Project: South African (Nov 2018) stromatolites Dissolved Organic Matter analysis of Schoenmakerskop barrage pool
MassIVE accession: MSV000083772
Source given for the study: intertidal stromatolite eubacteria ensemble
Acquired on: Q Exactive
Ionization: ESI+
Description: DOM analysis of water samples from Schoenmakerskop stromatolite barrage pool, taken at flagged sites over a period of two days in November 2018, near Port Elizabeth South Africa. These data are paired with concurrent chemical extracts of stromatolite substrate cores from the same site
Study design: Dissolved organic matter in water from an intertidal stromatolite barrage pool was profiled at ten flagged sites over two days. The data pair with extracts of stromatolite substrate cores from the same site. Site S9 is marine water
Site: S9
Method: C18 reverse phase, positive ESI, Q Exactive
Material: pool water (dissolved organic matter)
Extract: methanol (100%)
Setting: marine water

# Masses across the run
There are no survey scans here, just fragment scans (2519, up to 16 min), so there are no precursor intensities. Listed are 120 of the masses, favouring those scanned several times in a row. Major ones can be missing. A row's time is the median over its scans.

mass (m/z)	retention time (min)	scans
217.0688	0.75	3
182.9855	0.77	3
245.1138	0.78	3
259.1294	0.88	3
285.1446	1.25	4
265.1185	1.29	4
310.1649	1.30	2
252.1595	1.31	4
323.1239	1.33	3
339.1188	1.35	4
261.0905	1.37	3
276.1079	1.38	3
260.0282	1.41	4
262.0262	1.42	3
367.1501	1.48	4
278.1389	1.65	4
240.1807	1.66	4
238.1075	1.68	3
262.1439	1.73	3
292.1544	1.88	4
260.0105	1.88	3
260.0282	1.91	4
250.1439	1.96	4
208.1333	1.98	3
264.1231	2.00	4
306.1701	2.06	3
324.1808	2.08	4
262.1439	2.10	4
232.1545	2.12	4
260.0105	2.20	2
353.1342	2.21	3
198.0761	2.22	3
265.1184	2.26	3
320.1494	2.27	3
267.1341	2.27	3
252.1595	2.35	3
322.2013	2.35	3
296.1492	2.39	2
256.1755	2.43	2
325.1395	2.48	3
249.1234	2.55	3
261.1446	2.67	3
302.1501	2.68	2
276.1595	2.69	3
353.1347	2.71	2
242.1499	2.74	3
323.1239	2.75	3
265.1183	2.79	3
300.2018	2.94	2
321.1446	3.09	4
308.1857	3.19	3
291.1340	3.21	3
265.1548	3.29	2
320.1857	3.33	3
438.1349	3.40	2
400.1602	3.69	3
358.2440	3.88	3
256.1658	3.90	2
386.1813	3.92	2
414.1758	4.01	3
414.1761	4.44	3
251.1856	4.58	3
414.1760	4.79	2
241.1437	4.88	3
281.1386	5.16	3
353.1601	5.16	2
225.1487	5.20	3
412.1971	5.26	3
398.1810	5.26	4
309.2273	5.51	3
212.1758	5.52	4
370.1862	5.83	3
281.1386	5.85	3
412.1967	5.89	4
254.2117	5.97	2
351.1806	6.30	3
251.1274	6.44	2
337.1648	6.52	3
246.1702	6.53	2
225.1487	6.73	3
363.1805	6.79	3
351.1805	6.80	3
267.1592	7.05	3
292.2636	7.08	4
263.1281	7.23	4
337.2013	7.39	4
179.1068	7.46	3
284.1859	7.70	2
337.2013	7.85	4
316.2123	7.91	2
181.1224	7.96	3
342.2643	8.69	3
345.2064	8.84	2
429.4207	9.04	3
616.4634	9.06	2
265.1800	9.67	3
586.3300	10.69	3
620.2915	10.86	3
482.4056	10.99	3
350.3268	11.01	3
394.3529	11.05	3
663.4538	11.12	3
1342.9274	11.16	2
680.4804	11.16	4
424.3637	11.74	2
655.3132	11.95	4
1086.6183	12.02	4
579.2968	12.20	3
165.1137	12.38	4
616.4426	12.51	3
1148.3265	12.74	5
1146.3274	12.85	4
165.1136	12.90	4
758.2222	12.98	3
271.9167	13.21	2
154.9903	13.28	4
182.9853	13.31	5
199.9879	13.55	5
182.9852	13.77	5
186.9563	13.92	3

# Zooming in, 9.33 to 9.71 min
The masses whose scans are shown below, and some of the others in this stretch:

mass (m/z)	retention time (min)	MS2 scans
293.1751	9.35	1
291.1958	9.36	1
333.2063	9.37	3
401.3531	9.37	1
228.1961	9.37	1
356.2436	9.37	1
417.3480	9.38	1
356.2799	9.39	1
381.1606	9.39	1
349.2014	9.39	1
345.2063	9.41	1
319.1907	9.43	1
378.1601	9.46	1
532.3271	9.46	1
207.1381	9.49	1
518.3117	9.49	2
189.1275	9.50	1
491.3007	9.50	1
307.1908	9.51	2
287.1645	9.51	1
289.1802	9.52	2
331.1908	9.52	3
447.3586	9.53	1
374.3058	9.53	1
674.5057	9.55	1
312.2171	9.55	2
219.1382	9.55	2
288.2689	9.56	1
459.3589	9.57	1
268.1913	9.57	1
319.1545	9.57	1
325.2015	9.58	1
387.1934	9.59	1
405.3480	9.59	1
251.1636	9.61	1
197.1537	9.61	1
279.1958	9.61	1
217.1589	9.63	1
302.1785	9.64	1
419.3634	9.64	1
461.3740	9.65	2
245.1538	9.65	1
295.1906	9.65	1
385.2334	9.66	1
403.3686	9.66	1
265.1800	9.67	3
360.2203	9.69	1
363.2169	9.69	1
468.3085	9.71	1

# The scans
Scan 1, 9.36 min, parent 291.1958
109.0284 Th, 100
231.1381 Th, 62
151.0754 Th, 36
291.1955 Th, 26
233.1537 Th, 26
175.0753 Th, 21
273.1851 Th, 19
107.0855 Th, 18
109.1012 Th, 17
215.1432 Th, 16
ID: Assigned product ions: 231.1381 C15H19O2+, 151.0754 C9H11O2+, 109.0284 C6H5O2+. Ion formula C18H27O3+; adduct and structure open.

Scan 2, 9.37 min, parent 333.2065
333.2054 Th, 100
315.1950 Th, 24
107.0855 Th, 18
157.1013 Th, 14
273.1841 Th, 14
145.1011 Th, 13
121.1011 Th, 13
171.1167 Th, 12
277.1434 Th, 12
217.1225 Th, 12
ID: Peaks explained: 315.1950 C20H27O3+, 107.0855 C8H11+. Ion formula C20H29O4+; adduct and structure open.

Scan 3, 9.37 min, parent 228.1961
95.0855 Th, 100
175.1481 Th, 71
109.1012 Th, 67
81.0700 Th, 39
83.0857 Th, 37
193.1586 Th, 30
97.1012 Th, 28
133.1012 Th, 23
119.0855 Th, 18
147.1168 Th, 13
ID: Fragments: 193.1586 C13H21O+, 175.1481 C13H19+, 109.1012 C8H13+, 95.0855 C7H11+, 83.0857 C6H11+, 81.0700 C6H9+. Ion formula C13H26NO2+; adduct and structure open. Class: Fatty Acyls.

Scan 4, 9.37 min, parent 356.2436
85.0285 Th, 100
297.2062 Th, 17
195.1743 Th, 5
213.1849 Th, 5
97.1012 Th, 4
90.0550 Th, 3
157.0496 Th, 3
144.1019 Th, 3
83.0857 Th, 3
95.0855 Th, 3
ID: Peaks explained: 297.2062 C17H29O4+, 85.0285 C4H5O2+. Level 3: CAR 12:2;O | C19H33NO5 | [M+H]+.

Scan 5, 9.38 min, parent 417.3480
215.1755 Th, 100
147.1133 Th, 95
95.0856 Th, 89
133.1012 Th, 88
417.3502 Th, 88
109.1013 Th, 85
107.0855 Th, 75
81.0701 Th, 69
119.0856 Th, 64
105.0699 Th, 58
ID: Formula candidates: C26H45N2O2+ 0.79. Top candidate: [M+H]+ of C26H44N2O2. If C26H45N2O2+: assigned product ions: 215.1755 C11H23N2O2+, 147.1133 C6H15N2O2+, 133.1012 C10H13+, 109.1013 C8H13+, 107.0855 C8H11+, 95.0856 C7H11+.

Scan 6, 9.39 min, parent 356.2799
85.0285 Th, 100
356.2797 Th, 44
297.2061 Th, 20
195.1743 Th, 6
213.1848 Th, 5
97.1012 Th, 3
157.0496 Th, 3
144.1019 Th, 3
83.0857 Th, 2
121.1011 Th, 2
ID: Assigned ions: 297.2061 C17H29O4+, 213.1848 C13H25O2+, 195.1743 C13H23O+, 85.0285 C4H5O2+. Level 3: CAR 13:1 | C20H37NO4 | [M+H]+. The chain is known only by its carbons and double bonds.

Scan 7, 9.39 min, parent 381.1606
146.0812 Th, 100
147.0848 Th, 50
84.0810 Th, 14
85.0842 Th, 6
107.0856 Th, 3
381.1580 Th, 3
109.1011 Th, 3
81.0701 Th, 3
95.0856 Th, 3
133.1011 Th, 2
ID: By mass alone: 146.0812 C6H12NO3+, 84.0810 C5H10N+.

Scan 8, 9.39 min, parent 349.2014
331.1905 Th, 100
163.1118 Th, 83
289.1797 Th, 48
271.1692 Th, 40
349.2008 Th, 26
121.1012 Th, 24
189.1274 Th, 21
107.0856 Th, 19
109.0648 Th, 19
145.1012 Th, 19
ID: C20H29O5+; most likely C20H28O5 as [M+H]+. No structure assigned.

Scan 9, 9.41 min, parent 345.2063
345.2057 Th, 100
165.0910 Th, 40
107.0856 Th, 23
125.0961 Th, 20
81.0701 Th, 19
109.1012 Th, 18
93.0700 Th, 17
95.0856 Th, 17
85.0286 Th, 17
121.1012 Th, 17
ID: Fragments: 165.0910 C10H13O2+, 107.0856 C8H11+. Ion formula C21H29O4+; adduct and structure open.

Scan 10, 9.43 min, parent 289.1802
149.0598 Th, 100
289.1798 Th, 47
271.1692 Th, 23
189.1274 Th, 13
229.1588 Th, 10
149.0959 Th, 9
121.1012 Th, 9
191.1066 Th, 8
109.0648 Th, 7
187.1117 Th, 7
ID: Fragment formulas: 271.1692 C18H23O2+, 229.1588 C16H21O+, 189.1274 C13H17O+, 149.0959 C10H13O+, 149.0598 C9H9O2+, 121.1012 C9H13+. Ion formula C18H25O3+; adduct and structure open.

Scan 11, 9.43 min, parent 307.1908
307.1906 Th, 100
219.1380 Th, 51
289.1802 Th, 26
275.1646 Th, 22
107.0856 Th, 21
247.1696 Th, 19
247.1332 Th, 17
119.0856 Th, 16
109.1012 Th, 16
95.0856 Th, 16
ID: Ion formula C18H27O4+; adduct and structure open.

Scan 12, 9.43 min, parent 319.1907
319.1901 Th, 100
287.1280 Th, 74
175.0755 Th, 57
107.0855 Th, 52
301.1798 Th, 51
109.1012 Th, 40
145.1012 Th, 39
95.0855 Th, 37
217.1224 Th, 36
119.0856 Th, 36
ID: Mass differences fit H2O to 301.1798. Assigned ions: 301.1798 C19H25O3+, 175.0755 C11H11O2+, 109.1012 C8H13+, 107.0855 C8H11+. Ion formula C19H27O4+; adduct and structure open.

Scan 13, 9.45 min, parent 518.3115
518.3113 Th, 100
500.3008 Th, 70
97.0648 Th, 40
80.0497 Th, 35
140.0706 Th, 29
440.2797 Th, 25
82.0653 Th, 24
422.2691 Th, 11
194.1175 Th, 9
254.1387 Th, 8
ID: Fragment formulas: 500.3008 C29H42NO6+, 440.2797 C27H38NO4+, 140.0706 C7H10NO2+, 97.0648 C6H9O+, 82.0653 C5H8N+, 80.0497 C5H6N+. Ion formula C29H44NO7+; adduct and structure open.

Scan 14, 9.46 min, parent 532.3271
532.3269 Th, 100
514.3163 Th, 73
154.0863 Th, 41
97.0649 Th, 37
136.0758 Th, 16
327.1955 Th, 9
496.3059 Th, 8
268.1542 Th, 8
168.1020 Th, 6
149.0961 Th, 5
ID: Fragments: 514.3163 C30H44NO6+, 154.0863 C8H12NO2+. C30H46NO7+; most likely C30H45NO7 as [M+H]+. No structure assigned.

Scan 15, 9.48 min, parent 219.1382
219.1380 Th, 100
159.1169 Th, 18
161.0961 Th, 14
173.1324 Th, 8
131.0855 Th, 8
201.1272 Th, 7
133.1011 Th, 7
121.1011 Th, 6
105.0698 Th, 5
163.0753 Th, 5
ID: Assigned ions: 201.1272 C14H17O+, 173.1324 C13H17+, 161.0961 C11H13O+, 159.1169 C12H15+, 133.1011 C10H13+, 131.0855 C10H11+. Ion formula C14H19O2+; adduct and structure open.

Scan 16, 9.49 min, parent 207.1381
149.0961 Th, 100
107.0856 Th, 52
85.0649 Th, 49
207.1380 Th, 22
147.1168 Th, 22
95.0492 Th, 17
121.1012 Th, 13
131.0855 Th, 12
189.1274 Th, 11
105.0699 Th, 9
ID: Fragment formulas: 149.0961 C10H13O+, 107.0856 C8H11+. Ion formula C13H19O2+; adduct and structure open.

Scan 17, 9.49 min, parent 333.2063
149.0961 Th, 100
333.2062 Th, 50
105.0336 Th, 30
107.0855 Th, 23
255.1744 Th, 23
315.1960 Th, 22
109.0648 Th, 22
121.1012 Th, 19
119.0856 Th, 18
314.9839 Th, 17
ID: Assigned ions: 149.0961 C10H13O+, 105.0336 C7H5O+. Ion formula C20H29O4+; adduct and structure open.

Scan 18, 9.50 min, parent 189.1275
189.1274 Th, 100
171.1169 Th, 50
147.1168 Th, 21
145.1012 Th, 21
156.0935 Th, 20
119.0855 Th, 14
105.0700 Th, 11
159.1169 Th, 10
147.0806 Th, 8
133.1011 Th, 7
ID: Fragments: 171.1169 C13H15+, 147.1168 C11H15+, 145.1012 C11H13+. Ion formula C13H17O+; adduct and structure open.

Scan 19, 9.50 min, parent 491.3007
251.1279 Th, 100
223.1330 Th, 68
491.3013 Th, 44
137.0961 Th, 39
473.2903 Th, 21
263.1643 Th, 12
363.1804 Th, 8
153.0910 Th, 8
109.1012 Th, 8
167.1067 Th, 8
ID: Assigned product ions: 251.1279 C14H19O4+, 223.1330 C13H19O3+, 137.0961 C9H13O+. Ion formula C28H43O7+; adduct and structure open. Class: Pyrans.

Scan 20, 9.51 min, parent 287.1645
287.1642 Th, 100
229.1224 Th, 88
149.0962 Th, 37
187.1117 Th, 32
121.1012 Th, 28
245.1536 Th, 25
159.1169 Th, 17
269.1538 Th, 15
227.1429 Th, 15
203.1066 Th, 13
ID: Fragment formulas: 229.1224 C15H17O2+, 149.0962 C10H13O+. Ion formula C18H23O3+; adduct and structure open.

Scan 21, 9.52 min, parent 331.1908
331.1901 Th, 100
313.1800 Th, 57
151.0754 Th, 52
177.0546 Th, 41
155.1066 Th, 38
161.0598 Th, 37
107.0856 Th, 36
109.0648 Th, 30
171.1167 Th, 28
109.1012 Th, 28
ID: Fragments: 313.1800 C20H25O3+, 177.0546 C10H9O3+, 155.1066 C9H15O2+, 151.0754 C9H11O2+. Ion formula C20H27O4+; adduct and structure open.

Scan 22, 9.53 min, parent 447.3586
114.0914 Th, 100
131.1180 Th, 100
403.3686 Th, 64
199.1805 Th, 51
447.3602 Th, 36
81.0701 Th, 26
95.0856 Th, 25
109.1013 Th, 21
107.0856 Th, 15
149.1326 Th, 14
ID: Mass differences fit CO2 to 403.3686. Fragments: 403.3686 C26H47N2O+, 199.1805 C11H23N2O+, 131.1180 C6H15N2O+, 114.0914 C6H12NO+, 95.0856 C7H11+, 81.0701 C6H9+. C27H47N2O3+; most likely C27H46N2O3 as [M+H]+. No structure assigned.

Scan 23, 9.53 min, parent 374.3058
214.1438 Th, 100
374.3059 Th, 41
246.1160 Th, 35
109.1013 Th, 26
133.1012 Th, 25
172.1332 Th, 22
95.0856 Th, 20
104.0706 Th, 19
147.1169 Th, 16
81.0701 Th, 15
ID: Best ion formula, uncertain: C24H40NO2+. This scan alone may not settle the call.

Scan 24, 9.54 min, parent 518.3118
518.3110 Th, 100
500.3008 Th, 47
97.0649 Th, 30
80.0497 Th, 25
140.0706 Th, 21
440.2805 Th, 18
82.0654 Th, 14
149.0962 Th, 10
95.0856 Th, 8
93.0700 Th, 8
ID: Peaks explained: 500.3008 C29H42NO6+, 140.0706 C7H10NO2+, 97.0649 C6H9O+, 80.0497 C5H6N+. Ion formula C29H44NO7+; adduct and structure open.

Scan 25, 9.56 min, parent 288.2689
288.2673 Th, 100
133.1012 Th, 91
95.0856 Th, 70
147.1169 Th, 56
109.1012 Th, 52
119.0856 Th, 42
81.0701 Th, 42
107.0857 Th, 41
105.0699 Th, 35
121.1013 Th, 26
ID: Peaks explained: 133.1012 C10H13+, 95.0856 C7H11+. Ion formula C20H34N+; adduct and structure open.

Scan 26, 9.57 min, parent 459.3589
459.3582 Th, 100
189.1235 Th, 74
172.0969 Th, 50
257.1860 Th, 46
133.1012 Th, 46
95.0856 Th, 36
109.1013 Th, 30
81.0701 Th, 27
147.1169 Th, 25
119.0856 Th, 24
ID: Best ion formula, uncertain: C28H47N2O3+. This ion alone may not settle the call.

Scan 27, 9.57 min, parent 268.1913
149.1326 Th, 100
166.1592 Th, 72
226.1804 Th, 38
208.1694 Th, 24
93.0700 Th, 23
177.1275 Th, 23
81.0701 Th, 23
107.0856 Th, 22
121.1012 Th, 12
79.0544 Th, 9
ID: Mass differences fit C2H2O to 226.1804, C2H4O2 to 208.1694, C3H9NO2 to 177.1275. Assigned product ions: 226.1804 C13H24NO2+, 208.1694 C13H22NO+, 177.1275 C12H17O+, 166.1592 C11H20N+, 149.1326 C11H17+, 93.0700 C7H9+. C15H26NO3+; most likely C15H25NO3 as [M+H]+. No structure assigned. Class: Carboxylic acids and derivatives.

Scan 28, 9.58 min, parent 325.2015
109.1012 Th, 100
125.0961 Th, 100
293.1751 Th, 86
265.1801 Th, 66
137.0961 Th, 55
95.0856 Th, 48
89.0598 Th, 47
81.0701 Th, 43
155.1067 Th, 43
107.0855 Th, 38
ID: Mass differences fit CH4O to 293.1751, C2H4O2 to 265.1801. Fragments: 293.1751 C17H25O4+, 265.1801 C16H25O3+, 137.0961 C9H13O+, 125.0961 C8H13O+, 109.1012 C8H13+, 95.0856 C7H11+. C18H29O5+; most likely C18H28O5 as [M+H]+. No structure assigned.

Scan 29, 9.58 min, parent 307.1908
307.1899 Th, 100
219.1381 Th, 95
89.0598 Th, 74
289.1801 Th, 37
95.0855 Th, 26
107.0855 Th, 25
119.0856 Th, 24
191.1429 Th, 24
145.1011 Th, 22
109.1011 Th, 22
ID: Peaks explained: 289.1801 C18H25O3+, 219.1381 C14H19O2+, 95.0855 C7H11+. Ion formula C18H27O4+; adduct and structure open.

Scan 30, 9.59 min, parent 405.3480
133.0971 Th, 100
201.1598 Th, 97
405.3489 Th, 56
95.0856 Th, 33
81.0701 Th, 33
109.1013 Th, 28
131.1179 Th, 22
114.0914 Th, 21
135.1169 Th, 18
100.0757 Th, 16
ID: Formula candidates: C25H45N2O2+ 0.59. If C25H45N2O2+: fragment formulas: 201.1598 C10H21N2O2+, 133.0971 C5H13N2O2+, 95.0856 C7H11+.

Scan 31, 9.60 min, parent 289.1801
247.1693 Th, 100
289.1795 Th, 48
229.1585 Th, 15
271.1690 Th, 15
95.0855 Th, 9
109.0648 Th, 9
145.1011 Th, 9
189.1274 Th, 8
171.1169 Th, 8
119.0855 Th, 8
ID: Assigned ions: 271.1690 C18H23O2+, 247.1693 C16H23O2+, 229.1585 C16H21O+. Ion formula C18H25O3+; adduct and structure open.

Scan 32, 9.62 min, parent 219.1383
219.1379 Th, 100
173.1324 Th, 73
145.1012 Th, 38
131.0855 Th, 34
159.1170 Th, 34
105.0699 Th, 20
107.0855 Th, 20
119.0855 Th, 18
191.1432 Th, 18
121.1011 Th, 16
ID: Assigned ions: 173.1324 C13H17+, 159.1170 C12H15+, 145.1012 C11H13+, 131.0855 C10H11+. Ion formula C14H19O2+; adduct and structure open.

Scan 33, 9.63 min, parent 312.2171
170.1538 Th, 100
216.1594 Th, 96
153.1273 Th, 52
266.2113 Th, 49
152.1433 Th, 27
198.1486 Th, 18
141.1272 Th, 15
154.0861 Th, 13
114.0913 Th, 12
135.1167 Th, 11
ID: Assigned ions: 266.2113 C16H28NO2+, 216.1594 C11H22NO3+, 170.1538 C10H20NO+, 153.1273 C10H17O+. Ion formula C17H30NO4+; adduct and structure open. Class: Carboxylic acids and derivatives.

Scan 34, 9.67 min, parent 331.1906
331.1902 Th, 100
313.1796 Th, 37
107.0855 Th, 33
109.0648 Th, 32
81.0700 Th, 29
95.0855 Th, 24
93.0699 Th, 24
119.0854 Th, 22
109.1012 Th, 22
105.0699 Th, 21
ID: Fragment formulas: 313.1796 C20H25O3+, 109.0648 C7H9O+, 107.0855 C8H11+. Ion formula C20H27O4+; adduct and structure open.

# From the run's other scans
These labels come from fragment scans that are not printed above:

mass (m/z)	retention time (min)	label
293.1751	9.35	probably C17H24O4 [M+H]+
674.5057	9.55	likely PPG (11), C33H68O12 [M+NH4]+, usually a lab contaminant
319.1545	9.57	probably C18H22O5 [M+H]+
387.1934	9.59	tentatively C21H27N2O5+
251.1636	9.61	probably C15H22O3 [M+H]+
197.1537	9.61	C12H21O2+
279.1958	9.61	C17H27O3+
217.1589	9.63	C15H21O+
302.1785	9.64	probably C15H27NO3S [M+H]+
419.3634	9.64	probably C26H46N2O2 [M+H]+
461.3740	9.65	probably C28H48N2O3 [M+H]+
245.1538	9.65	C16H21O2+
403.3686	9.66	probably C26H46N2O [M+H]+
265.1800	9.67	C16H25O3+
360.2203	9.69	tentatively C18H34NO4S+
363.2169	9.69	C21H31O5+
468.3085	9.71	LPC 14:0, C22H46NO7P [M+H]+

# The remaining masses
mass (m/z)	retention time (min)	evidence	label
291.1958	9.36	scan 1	C18H27O3+
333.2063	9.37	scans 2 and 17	C20H29O4+
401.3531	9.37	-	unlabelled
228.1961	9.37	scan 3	C13H26NO2+
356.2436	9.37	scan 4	CAR 12:2;O, C19H33NO5 [M+H]+
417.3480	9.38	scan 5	unlabelled
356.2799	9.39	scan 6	CAR 13:1, C20H37NO4 [M+H]+
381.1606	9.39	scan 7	unlabelled
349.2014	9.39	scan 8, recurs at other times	probably C20H28O5 [M+H]+ (perhaps background, or a peak's tail)
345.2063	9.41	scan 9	C21H29O4+
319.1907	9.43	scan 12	C19H27O4+
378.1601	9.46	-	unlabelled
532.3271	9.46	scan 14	probably C30H45NO7 [M+H]+
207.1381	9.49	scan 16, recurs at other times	C13H19O2+ (perhaps background, or a peak's tail)
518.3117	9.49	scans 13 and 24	C29H44NO7+
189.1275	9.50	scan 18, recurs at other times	C13H17O+ (perhaps background, or a peak's tail)
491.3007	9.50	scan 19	C28H43O7+
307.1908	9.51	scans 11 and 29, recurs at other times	C18H27O4+ (perhaps background, or a peak's tail)
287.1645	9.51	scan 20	C18H23O3+
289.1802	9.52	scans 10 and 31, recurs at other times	C18H25O3+ (perhaps background, or a peak's tail)
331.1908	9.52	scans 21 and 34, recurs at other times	C20H27O4+ (perhaps background, or a peak's tail)
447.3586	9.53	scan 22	probably C27H46N2O3 [M+H]+
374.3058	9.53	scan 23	tentatively C24H40NO2+
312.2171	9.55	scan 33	C17H30NO4+
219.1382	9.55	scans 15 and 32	C14H19O2+
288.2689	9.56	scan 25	C20H34N+
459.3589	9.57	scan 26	tentatively C28H47N2O3+
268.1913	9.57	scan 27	probably C15H25NO3 [M+H]+
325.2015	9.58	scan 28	probably C18H28O5 [M+H]+
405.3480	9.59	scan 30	unlabelled
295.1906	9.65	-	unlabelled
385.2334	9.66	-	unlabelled